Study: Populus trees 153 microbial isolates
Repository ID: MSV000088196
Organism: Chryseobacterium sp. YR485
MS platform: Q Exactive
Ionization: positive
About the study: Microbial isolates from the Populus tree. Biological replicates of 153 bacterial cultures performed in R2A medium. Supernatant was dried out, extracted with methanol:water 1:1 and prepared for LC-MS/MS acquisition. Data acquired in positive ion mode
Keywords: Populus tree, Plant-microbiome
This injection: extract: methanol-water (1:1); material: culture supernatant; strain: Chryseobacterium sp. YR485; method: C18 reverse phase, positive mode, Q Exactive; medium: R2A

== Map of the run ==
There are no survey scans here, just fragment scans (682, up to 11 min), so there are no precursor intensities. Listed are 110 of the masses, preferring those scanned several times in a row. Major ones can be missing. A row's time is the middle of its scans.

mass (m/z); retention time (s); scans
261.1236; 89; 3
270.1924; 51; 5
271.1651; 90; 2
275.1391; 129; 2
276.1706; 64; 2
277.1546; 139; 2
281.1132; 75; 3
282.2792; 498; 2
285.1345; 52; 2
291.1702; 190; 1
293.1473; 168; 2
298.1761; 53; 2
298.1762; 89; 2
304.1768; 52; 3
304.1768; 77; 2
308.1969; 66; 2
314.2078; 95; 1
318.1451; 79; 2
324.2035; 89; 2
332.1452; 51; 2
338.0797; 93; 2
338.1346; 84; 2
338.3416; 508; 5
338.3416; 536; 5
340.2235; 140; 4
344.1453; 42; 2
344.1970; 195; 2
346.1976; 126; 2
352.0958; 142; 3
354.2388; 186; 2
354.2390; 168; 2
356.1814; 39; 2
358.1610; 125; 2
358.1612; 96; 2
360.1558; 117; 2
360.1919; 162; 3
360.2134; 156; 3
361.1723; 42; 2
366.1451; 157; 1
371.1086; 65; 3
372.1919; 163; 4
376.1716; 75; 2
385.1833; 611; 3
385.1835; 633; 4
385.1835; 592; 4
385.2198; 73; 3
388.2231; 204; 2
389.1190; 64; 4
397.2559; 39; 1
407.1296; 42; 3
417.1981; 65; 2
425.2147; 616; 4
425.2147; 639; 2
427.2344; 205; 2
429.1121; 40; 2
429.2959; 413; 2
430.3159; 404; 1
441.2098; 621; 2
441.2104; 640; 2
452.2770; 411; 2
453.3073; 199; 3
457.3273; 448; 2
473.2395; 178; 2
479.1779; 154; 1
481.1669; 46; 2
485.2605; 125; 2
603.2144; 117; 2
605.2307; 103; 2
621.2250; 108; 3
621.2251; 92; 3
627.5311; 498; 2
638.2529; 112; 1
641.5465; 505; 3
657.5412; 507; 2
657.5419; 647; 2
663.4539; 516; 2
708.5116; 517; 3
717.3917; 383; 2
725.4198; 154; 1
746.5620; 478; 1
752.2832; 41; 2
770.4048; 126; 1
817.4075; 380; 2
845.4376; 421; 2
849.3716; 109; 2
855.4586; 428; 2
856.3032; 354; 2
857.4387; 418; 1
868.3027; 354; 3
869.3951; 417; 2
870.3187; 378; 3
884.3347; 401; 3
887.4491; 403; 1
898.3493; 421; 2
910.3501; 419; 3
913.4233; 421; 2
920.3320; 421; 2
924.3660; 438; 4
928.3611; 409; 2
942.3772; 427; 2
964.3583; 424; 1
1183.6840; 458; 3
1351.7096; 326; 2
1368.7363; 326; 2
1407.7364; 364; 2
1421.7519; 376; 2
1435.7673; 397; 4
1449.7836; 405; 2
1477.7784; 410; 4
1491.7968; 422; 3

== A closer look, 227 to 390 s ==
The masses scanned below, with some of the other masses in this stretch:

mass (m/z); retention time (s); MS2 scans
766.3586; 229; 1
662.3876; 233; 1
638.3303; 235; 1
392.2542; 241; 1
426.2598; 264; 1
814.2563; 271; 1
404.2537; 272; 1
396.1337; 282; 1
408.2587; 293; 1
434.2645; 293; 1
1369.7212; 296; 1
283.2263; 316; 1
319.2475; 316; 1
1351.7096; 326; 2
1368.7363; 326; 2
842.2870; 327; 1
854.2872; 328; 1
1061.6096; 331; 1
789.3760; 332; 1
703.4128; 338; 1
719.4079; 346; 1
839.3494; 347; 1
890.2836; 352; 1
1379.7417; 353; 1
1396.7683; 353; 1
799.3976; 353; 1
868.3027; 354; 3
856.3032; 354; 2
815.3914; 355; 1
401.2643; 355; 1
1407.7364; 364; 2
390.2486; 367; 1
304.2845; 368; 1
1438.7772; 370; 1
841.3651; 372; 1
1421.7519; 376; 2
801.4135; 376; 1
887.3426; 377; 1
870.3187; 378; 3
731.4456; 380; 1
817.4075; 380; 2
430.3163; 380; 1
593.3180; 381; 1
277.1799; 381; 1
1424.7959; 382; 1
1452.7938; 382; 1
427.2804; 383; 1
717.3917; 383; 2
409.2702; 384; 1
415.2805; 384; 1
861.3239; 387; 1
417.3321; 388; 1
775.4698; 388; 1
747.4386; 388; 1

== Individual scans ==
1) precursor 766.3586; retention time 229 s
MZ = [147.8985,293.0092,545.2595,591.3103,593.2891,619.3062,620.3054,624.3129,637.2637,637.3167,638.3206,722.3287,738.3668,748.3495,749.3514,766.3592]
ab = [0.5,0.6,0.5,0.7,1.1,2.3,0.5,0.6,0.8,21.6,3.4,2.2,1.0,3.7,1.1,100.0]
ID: Precursor loses H2O to 748.3495, C5H7NO3 to 637.3167.

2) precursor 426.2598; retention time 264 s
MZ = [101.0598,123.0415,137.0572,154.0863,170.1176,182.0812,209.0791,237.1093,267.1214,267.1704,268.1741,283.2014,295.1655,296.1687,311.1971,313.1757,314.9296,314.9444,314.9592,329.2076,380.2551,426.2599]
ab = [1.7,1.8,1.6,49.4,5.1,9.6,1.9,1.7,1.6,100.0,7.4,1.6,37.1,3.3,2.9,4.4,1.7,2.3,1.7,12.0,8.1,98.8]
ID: Likely formula C21H35N3O6 ([M+H]+, ion C21H36N3O6+). Estimated probability 0.84.
Annotated peaks: 426.2599 = precursor | 380.2551 = C20H34N3O4+ | 329.2076 = C16H29N2O5+ | 313.1757 = C15H25N2O5+ | 295.1655 = C15H23N2O4+ | 267.1704 = C14H23N2O3+ | 182.0812 = C9H12NO3+ | 170.1176 = C9H16NO2+ | 154.0863 = C8H12NO2+

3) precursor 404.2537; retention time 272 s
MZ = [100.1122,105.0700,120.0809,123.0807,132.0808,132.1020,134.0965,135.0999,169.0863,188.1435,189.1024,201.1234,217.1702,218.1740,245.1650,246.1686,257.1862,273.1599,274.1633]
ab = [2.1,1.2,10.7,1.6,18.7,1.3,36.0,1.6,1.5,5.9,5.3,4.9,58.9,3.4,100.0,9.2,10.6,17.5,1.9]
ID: Likely formula C22H33N3O4 ([M+H]+, ion C22H34N3O4+). Estimated probability 0.88.
Annotated peaks: 273.1599 = C16H21N2O2+ | 257.1862 = C13H25N2O3+ | 245.1650 = C15H21N2O+ | 217.1702 = C14H21N2+ | 201.1234 = C9H17N2O3+ | 189.1024 = C11H13N2O+ | 188.1435 = C13H18N+ | 134.0965 = C9H12N+ | 132.0808 = C9H10N+ | 120.0809 = C8H10N+

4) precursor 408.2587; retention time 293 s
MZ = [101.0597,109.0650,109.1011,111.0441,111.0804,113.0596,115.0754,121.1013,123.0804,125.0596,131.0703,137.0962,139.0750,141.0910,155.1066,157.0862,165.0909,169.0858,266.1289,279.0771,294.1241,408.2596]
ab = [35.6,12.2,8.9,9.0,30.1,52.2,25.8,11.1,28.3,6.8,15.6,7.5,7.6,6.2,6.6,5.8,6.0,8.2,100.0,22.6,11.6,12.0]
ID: Likely formula C19H34O8 ([M+NH4]+, ion C19H38NO8+). This scan alone may not settle the call. Estimated probability 0.70.
Annotated peaks: 408.2596 = precursor | 169.0858 = C9H13O3+ | 165.0909 = C10H13O2+ | 157.0862 = C8H13O3+ | 155.1066 = C9H15O2+ | 141.0910 = C8H13O2+ | 139.0750 = C8H11O2+ | 137.0962 = C9H13O+ | 131.0703 = C6H11O3+ | 125.0596 = C7H9O2+ | 123.0804 = C8H11O+ | 121.1013 = C9H13+ | 115.0754 = C6H11O2+ | 113.0596 = C6H9O2+ | 111.0804 = C7H11O+ | 111.0441 = C6H7O2+ | 109.1011 = C8H13+ | 109.0650 = C7H9O+ | 101.0597 = C5H9O2+

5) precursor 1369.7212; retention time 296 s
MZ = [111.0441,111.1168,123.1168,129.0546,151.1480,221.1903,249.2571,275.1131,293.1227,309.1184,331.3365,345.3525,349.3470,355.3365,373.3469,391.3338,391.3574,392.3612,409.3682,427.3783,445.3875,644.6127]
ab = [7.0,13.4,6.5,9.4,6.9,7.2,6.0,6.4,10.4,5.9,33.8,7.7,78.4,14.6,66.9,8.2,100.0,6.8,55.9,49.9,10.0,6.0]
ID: Small ions: 151.1480 C11H19+, 129.0546 C6H9O3+, 123.1168 C9H15+, 111.1168 C8H15+, 111.0441 C6H7O2+.

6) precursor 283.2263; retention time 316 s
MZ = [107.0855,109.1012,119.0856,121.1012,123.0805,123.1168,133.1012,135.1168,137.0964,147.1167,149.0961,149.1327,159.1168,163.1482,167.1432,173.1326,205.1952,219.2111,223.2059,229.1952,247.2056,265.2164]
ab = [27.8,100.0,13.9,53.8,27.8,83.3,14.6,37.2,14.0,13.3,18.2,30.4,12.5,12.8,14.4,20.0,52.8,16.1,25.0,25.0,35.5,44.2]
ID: Ion formula C17H31O3+; adduct and structure open. Estimated probability 0.99.
Annotated peaks: 265.2164 = C17H29O2+ | 247.2056 = C17H27O+ | 229.1952 = C17H25+ | 223.2059 = C15H27O+ | 219.2111 = C16H27+ | 205.1952 = C15H25+ | 167.1432 = C11H19O+ | 163.1482 = C12H19+ | 149.1327 = C11H17+ | 149.0961 = C10H13O+ | 147.1167 = C11H15+ | 137.0964 = C9H13O+ | 135.1168 = C10H15+ | 133.1012 = C10H13+ | 123.1168 = C9H15+ | 123.0805 = C8H11O+ | 121.1012 = C9H13+ | 119.0856 = C9H11+ | 109.1012 = C8H13+ | 107.0855 = C8H11+

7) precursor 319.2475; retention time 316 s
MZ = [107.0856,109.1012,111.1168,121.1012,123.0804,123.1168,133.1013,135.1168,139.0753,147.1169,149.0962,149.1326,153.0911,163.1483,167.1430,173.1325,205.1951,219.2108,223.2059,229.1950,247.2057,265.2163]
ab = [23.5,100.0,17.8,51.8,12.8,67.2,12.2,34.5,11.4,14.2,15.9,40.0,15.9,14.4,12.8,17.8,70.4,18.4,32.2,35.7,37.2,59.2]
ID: Likely formula C17H34O5 ([M+H]+, ion C17H35O5+). Estimated probability 0.99.
Annotated peaks: 265.2163 = C17H29O2+ | 247.2057 = C17H27O+ | 229.1950 = C17H25+ | 223.2059 = C15H27O+ | 219.2108 = C16H27+ | 205.1951 = C15H25+ | 173.1325 = C13H17+ | 167.1430 = C11H19O+ | 163.1483 = C12H19+ | 153.0911 = C9H13O2+ | 149.1326 = C11H17+ | 149.0962 = C10H13O+ | 147.1169 = C11H15+ | 139.0753 = C8H11O2+ | 135.1168 = C10H15+ | 133.1013 = C10H13+ | 123.1168 = C9H15+ | 123.0804 = C8H11O+ | 121.1012 = C9H13+ | 111.1168 = C8H15+ | 109.1012 = C8H13+ | 107.0856 = C8H11+

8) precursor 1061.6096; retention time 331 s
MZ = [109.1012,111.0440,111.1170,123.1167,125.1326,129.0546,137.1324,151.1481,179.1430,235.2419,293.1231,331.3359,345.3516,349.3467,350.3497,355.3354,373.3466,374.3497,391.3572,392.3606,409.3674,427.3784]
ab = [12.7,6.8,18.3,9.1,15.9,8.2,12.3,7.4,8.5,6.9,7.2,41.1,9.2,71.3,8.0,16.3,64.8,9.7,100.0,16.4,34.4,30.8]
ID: Small ions: 151.1481 C11H19+, 137.1324 C10H17+, 129.0546 C6H9O3+, 125.1326 C9H17+, 123.1167 C9H15+, 111.1170 C8H15+, 111.0440 C6H7O2+, 109.1012 C8H13+.

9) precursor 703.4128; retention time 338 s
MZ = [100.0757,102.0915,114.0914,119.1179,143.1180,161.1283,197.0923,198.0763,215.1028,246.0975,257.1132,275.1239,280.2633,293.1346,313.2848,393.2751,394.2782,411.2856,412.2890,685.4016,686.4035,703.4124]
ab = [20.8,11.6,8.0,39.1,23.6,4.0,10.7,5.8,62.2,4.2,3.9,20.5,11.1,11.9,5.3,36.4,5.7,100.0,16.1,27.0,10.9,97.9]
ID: Precursor loses H2O to 685.4016. Small ions: 143.1180 C7H15N2O+, 119.1179 C5H15N2O+, 114.0914 C6H12NO+, 102.0915 C5H12NO+, 100.0757 C5H10NO+. Formula candidates: C33H59N4O12+ 0.25.

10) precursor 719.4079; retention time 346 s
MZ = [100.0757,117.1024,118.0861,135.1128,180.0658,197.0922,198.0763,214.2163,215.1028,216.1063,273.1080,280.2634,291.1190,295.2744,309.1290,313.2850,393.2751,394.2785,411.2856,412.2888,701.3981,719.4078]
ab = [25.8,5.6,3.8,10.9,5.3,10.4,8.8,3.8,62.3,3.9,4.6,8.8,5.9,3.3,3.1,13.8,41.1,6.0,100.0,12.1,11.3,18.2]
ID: Precursor loses H2O to 701.3981. Small ions: 135.1128 C5H15N2O2+, 117.1024 C5H13N2O+, 100.0757 C5H10NO+. Formula candidates: C33H59N4O13+ 0.25.

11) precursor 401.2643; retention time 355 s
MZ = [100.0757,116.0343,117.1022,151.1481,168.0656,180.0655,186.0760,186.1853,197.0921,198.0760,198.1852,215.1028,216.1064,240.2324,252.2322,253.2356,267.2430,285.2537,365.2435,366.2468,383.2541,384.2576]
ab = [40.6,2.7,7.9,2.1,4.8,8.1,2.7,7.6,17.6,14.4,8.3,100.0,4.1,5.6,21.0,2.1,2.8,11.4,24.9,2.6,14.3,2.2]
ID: Likely formula C20H36N2O6 ([M+H]+, ion C20H37N2O6+). Estimated probability 0.94.
Annotated peaks: 383.2541 = C20H35N2O5+ | 365.2435 = C20H33N2O4+ | 285.2537 = C16H33N2O2+ | 252.2322 = C16H30NO+ | 240.2324 = C15H30NO+ | 215.1028 = C9H15N2O4+ | 198.1852 = C12H24NO+ | 198.0760 = C9H12NO4+ | 197.0921 = C9H13N2O3+ | 186.1853 = C11H24NO+ | 180.0655 = C9H10NO3+ | 168.0656 = C8H10NO3+ | 117.1022 = C5H13N2O+ | 100.0757 = C5H10NO+

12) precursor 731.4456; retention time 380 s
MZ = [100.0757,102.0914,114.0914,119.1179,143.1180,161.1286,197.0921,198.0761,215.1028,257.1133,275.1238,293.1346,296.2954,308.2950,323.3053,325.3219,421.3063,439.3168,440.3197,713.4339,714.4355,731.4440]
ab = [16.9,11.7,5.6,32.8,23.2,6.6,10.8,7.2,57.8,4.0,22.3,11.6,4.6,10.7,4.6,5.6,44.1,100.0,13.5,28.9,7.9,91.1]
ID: Precursor loses H2O to 713.4339. Small ions: 161.1286 C7H17N2O2+, 143.1180 C7H15N2O+, 119.1179 C5H15N2O+, 114.0914 C6H12NO+, 102.0914 C5H12NO+, 100.0757 C5H10NO+. Formula candidates: C36H59N8O8+ 0.28.

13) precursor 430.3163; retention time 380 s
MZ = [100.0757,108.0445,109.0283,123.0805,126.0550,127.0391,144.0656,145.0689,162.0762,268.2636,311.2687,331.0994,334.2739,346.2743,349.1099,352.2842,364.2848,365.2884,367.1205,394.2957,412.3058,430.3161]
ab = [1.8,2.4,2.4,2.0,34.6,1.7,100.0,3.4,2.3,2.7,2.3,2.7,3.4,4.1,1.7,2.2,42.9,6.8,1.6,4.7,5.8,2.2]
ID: Ion formula C23H44NO6+; adduct and structure open. Estimated probability 1.00.
Annotated peaks: 430.3161 = precursor | 412.3058 = C23H42NO5+ | 394.2957 = C23H40NO4+ | 364.2848 = C22H38NO3+ | 346.2743 = C22H36NO2+ | 144.0656 = C6H10NO3+ | 126.0550 = C6H8NO2+

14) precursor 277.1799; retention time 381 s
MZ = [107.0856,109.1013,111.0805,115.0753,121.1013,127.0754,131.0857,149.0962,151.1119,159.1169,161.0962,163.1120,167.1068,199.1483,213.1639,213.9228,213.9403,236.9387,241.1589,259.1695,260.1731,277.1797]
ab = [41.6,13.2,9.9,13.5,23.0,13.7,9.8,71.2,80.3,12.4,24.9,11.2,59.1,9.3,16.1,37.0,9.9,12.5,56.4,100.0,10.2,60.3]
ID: Ion formula C17H25O3+; adduct and structure open. Estimated probability 1.00.
Annotated peaks: 277.1797 = precursor | 259.1695 = C17H23O2+ | 241.1589 = C17H21O+ | 213.1639 = C16H21+ | 199.1483 = C15H19+ | 167.1068 = C10H15O2+ | 163.1120 = C11H15O+ | 161.0962 = C11H13O+ | 159.1169 = C12H15+ | 151.1119 = C10H15O+ | 149.0962 = C10H13O+ | 131.0857 = C10H11+ | 127.0754 = C7H11O2+ | 121.1013 = C9H13+ | 115.0753 = C6H11O2+ | 111.0805 = C7H11O+ | 109.1013 = C8H13+ | 107.0856 = C8H11+

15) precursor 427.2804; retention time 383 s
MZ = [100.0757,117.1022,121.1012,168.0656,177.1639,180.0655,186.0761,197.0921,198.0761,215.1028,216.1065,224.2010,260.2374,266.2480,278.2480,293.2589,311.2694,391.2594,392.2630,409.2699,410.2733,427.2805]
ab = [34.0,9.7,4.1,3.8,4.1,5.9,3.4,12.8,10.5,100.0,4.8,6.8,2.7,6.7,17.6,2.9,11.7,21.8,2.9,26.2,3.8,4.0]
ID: Ion formula probably C22H39N2O6+. Estimated probability 0.82.
Annotated peaks: 427.2805 = precursor | 409.2699 = C22H37N2O5+ | 391.2594 = C22H35N2O4+ | 311.2694 = C18H35N2O2+ | 278.2480 = C18H32NO+ | 266.2480 = C17H32NO+ | 224.2010 = C14H26NO+ | 215.1028 = C9H15N2O4+ | 198.0761 = C9H12NO4+ | 197.0921 = C9H13N2O3+ | 180.0655 = C9H10NO3+ | 177.1639 = C13H21+ | 121.1012 = C9H13+ | 117.1022 = C5H13N2O+ | 100.0757 = C5H10NO+

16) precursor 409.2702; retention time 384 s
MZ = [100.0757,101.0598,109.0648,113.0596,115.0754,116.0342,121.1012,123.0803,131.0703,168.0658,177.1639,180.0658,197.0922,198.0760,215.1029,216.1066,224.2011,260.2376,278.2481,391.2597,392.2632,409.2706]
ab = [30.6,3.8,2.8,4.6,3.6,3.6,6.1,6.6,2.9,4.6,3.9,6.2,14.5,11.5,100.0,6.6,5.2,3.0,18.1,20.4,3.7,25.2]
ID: Ion formula probably C22H37N2O5+. Another ion of the same compound would help confirm this. Estimated probability 0.79.
Annotated peaks: 409.2706 = precursor | 391.2597 = C22H35N2O4+ | 278.2481 = C18H32NO+ | 224.2011 = C14H26NO+ | 215.1029 = C9H15N2O4+ | 198.0760 = C9H12NO4+ | 197.0922 = C9H13N2O3+ | 180.0658 = C9H10NO3+ | 168.0658 = C8H10NO3+ | 123.0803 = C8H11O+ | 121.1012 = C9H13+ | 113.0596 = C6H9O2+ | 100.0757 = C5H10NO+

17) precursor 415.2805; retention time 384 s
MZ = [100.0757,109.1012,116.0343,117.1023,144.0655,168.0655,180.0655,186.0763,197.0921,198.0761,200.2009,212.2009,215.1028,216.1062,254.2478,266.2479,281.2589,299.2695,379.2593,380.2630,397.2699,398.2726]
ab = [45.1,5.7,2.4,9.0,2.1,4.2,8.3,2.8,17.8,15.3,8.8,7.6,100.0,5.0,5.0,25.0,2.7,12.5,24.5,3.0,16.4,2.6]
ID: Likely formula C21H38N2O6 ([M+H]+, ion C21H39N2O6+). Estimated probability 0.94.
Annotated peaks: 397.2699 = C21H37N2O5+ | 379.2593 = C21H35N2O4+ | 299.2695 = C17H35N2O2+ | 266.2479 = C17H32NO+ | 254.2478 = C16H32NO+ | 215.1028 = C9H15N2O4+ | 212.2009 = C13H26NO+ | 200.2009 = C12H26NO+ | 198.0761 = C9H12NO4+ | 197.0921 = C9H13N2O3+ | 180.0655 = C9H10NO3+ | 168.0655 = C8H10NO3+ | 117.1023 = C5H13N2O+ | 109.1012 = C8H13+ | 100.0757 = C5H10NO+

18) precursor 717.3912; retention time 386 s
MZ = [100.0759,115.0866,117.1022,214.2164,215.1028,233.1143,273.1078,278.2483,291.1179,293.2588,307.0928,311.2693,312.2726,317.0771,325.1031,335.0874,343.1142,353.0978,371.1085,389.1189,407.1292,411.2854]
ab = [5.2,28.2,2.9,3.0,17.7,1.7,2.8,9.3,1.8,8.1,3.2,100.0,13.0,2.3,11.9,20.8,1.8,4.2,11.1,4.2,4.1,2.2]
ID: Small ions: 115.0866 C5H11N2O+, 100.0759 C5H10NO+. Formula candidates: C33H57N4O13+ 0.27.

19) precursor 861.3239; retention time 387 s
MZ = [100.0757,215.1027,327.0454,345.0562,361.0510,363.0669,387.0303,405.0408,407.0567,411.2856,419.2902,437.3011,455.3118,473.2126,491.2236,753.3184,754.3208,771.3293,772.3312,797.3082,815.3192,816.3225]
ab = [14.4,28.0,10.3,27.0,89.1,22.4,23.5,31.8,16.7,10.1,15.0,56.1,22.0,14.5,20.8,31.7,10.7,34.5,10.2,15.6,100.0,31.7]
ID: Precursor loses CH2O2 to 815.3192, CH2O2 + H2O to 797.3082. Small ions: 100.0757 C5H10NO+.

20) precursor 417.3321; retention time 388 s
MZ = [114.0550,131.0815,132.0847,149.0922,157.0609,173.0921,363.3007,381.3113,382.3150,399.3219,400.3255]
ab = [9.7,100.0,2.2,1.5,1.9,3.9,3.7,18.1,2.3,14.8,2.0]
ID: Likely formula C22H44N2O5 ([M+H]+, ion C22H45N2O5+). Estimated probability 0.98.
Annotated peaks: 399.3219 = C22H43N2O4+ | 381.3113 = C22H41N2O3+ | 131.0815 = C5H11N2O2+ | 114.0550 = C5H8NO2+

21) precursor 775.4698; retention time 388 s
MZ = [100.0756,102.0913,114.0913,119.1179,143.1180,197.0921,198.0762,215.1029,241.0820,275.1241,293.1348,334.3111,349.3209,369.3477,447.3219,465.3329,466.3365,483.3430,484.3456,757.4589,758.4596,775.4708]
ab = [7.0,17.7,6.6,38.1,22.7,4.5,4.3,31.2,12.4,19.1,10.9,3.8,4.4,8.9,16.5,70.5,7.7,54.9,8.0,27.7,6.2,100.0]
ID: Precursor loses H2O to 757.4589. Small ions: 143.1180 C7H15N2O+, 119.1179 C5H15N2O+, 114.0913 C6H12NO+, 102.0913 C5H12NO+, 100.0756 C5H10NO+.

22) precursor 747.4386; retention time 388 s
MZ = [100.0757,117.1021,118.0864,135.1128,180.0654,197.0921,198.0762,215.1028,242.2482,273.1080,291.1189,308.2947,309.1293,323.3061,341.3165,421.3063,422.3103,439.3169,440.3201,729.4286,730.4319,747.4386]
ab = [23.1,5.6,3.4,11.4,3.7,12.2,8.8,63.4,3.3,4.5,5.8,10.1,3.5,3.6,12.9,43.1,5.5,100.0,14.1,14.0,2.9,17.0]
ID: Precursor loses H2O to 729.4286. Small ions: 135.1128 C5H15N2O2+, 117.1021 C5H13N2O+, 100.0757 C5H10NO+. Formula candidates: C35H63N4O13+ 0.24.

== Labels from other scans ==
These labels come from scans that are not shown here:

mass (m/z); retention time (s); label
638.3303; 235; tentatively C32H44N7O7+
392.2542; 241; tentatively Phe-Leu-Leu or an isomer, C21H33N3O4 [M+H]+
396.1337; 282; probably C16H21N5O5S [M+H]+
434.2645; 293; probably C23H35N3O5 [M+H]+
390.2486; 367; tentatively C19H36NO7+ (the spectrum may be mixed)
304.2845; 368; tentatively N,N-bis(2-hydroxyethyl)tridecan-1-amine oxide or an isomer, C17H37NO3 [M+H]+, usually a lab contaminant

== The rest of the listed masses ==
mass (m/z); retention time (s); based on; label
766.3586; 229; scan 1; unlabelled
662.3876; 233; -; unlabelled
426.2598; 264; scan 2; probably C21H35N3O6 [M+H]+
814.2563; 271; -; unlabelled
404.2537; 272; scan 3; probably C22H33N3O4 [M+H]+
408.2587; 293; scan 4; probably C19H34O8 [M+NH4]+
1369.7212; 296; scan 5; unlabelled
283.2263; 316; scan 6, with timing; probably [M+H-2H2O]+ of the molecule that gives 319.2475 (C17H34O5)
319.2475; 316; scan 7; probably C17H34O5 [M+H]+
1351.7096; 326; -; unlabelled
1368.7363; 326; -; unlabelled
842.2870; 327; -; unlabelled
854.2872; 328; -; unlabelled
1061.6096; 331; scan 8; unlabelled
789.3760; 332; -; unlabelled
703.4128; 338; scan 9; unlabelled
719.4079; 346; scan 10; unlabelled
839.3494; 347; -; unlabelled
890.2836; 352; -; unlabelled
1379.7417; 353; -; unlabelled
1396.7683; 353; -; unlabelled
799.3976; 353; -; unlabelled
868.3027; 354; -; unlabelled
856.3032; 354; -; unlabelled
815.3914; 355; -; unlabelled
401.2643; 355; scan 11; probably C20H36N2O6 [M+H]+
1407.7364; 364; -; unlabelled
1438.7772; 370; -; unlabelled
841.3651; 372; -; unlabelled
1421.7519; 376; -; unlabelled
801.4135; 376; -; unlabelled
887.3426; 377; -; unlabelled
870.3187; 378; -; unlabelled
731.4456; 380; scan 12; unlabelled
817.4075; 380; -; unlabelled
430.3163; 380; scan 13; C23H44NO6+
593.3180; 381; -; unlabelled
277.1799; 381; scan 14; C17H25O3+
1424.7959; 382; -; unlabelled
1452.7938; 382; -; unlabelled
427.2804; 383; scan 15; tentatively C22H39N2O6+
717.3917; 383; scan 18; unlabelled
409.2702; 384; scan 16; tentatively C22H37N2O5+
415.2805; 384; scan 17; probably C21H38N2O6 [M+H]+
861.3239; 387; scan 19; unlabelled
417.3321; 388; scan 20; probably C22H44N2O5 [M+H]+
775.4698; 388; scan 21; unlabelled
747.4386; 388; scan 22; unlabelled

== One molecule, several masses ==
- At 316 s, 2 masses probably come from one molecule, C17H34O5: 319.2475 [M+H]+ and 283.2263 [M+H-2H2O]+.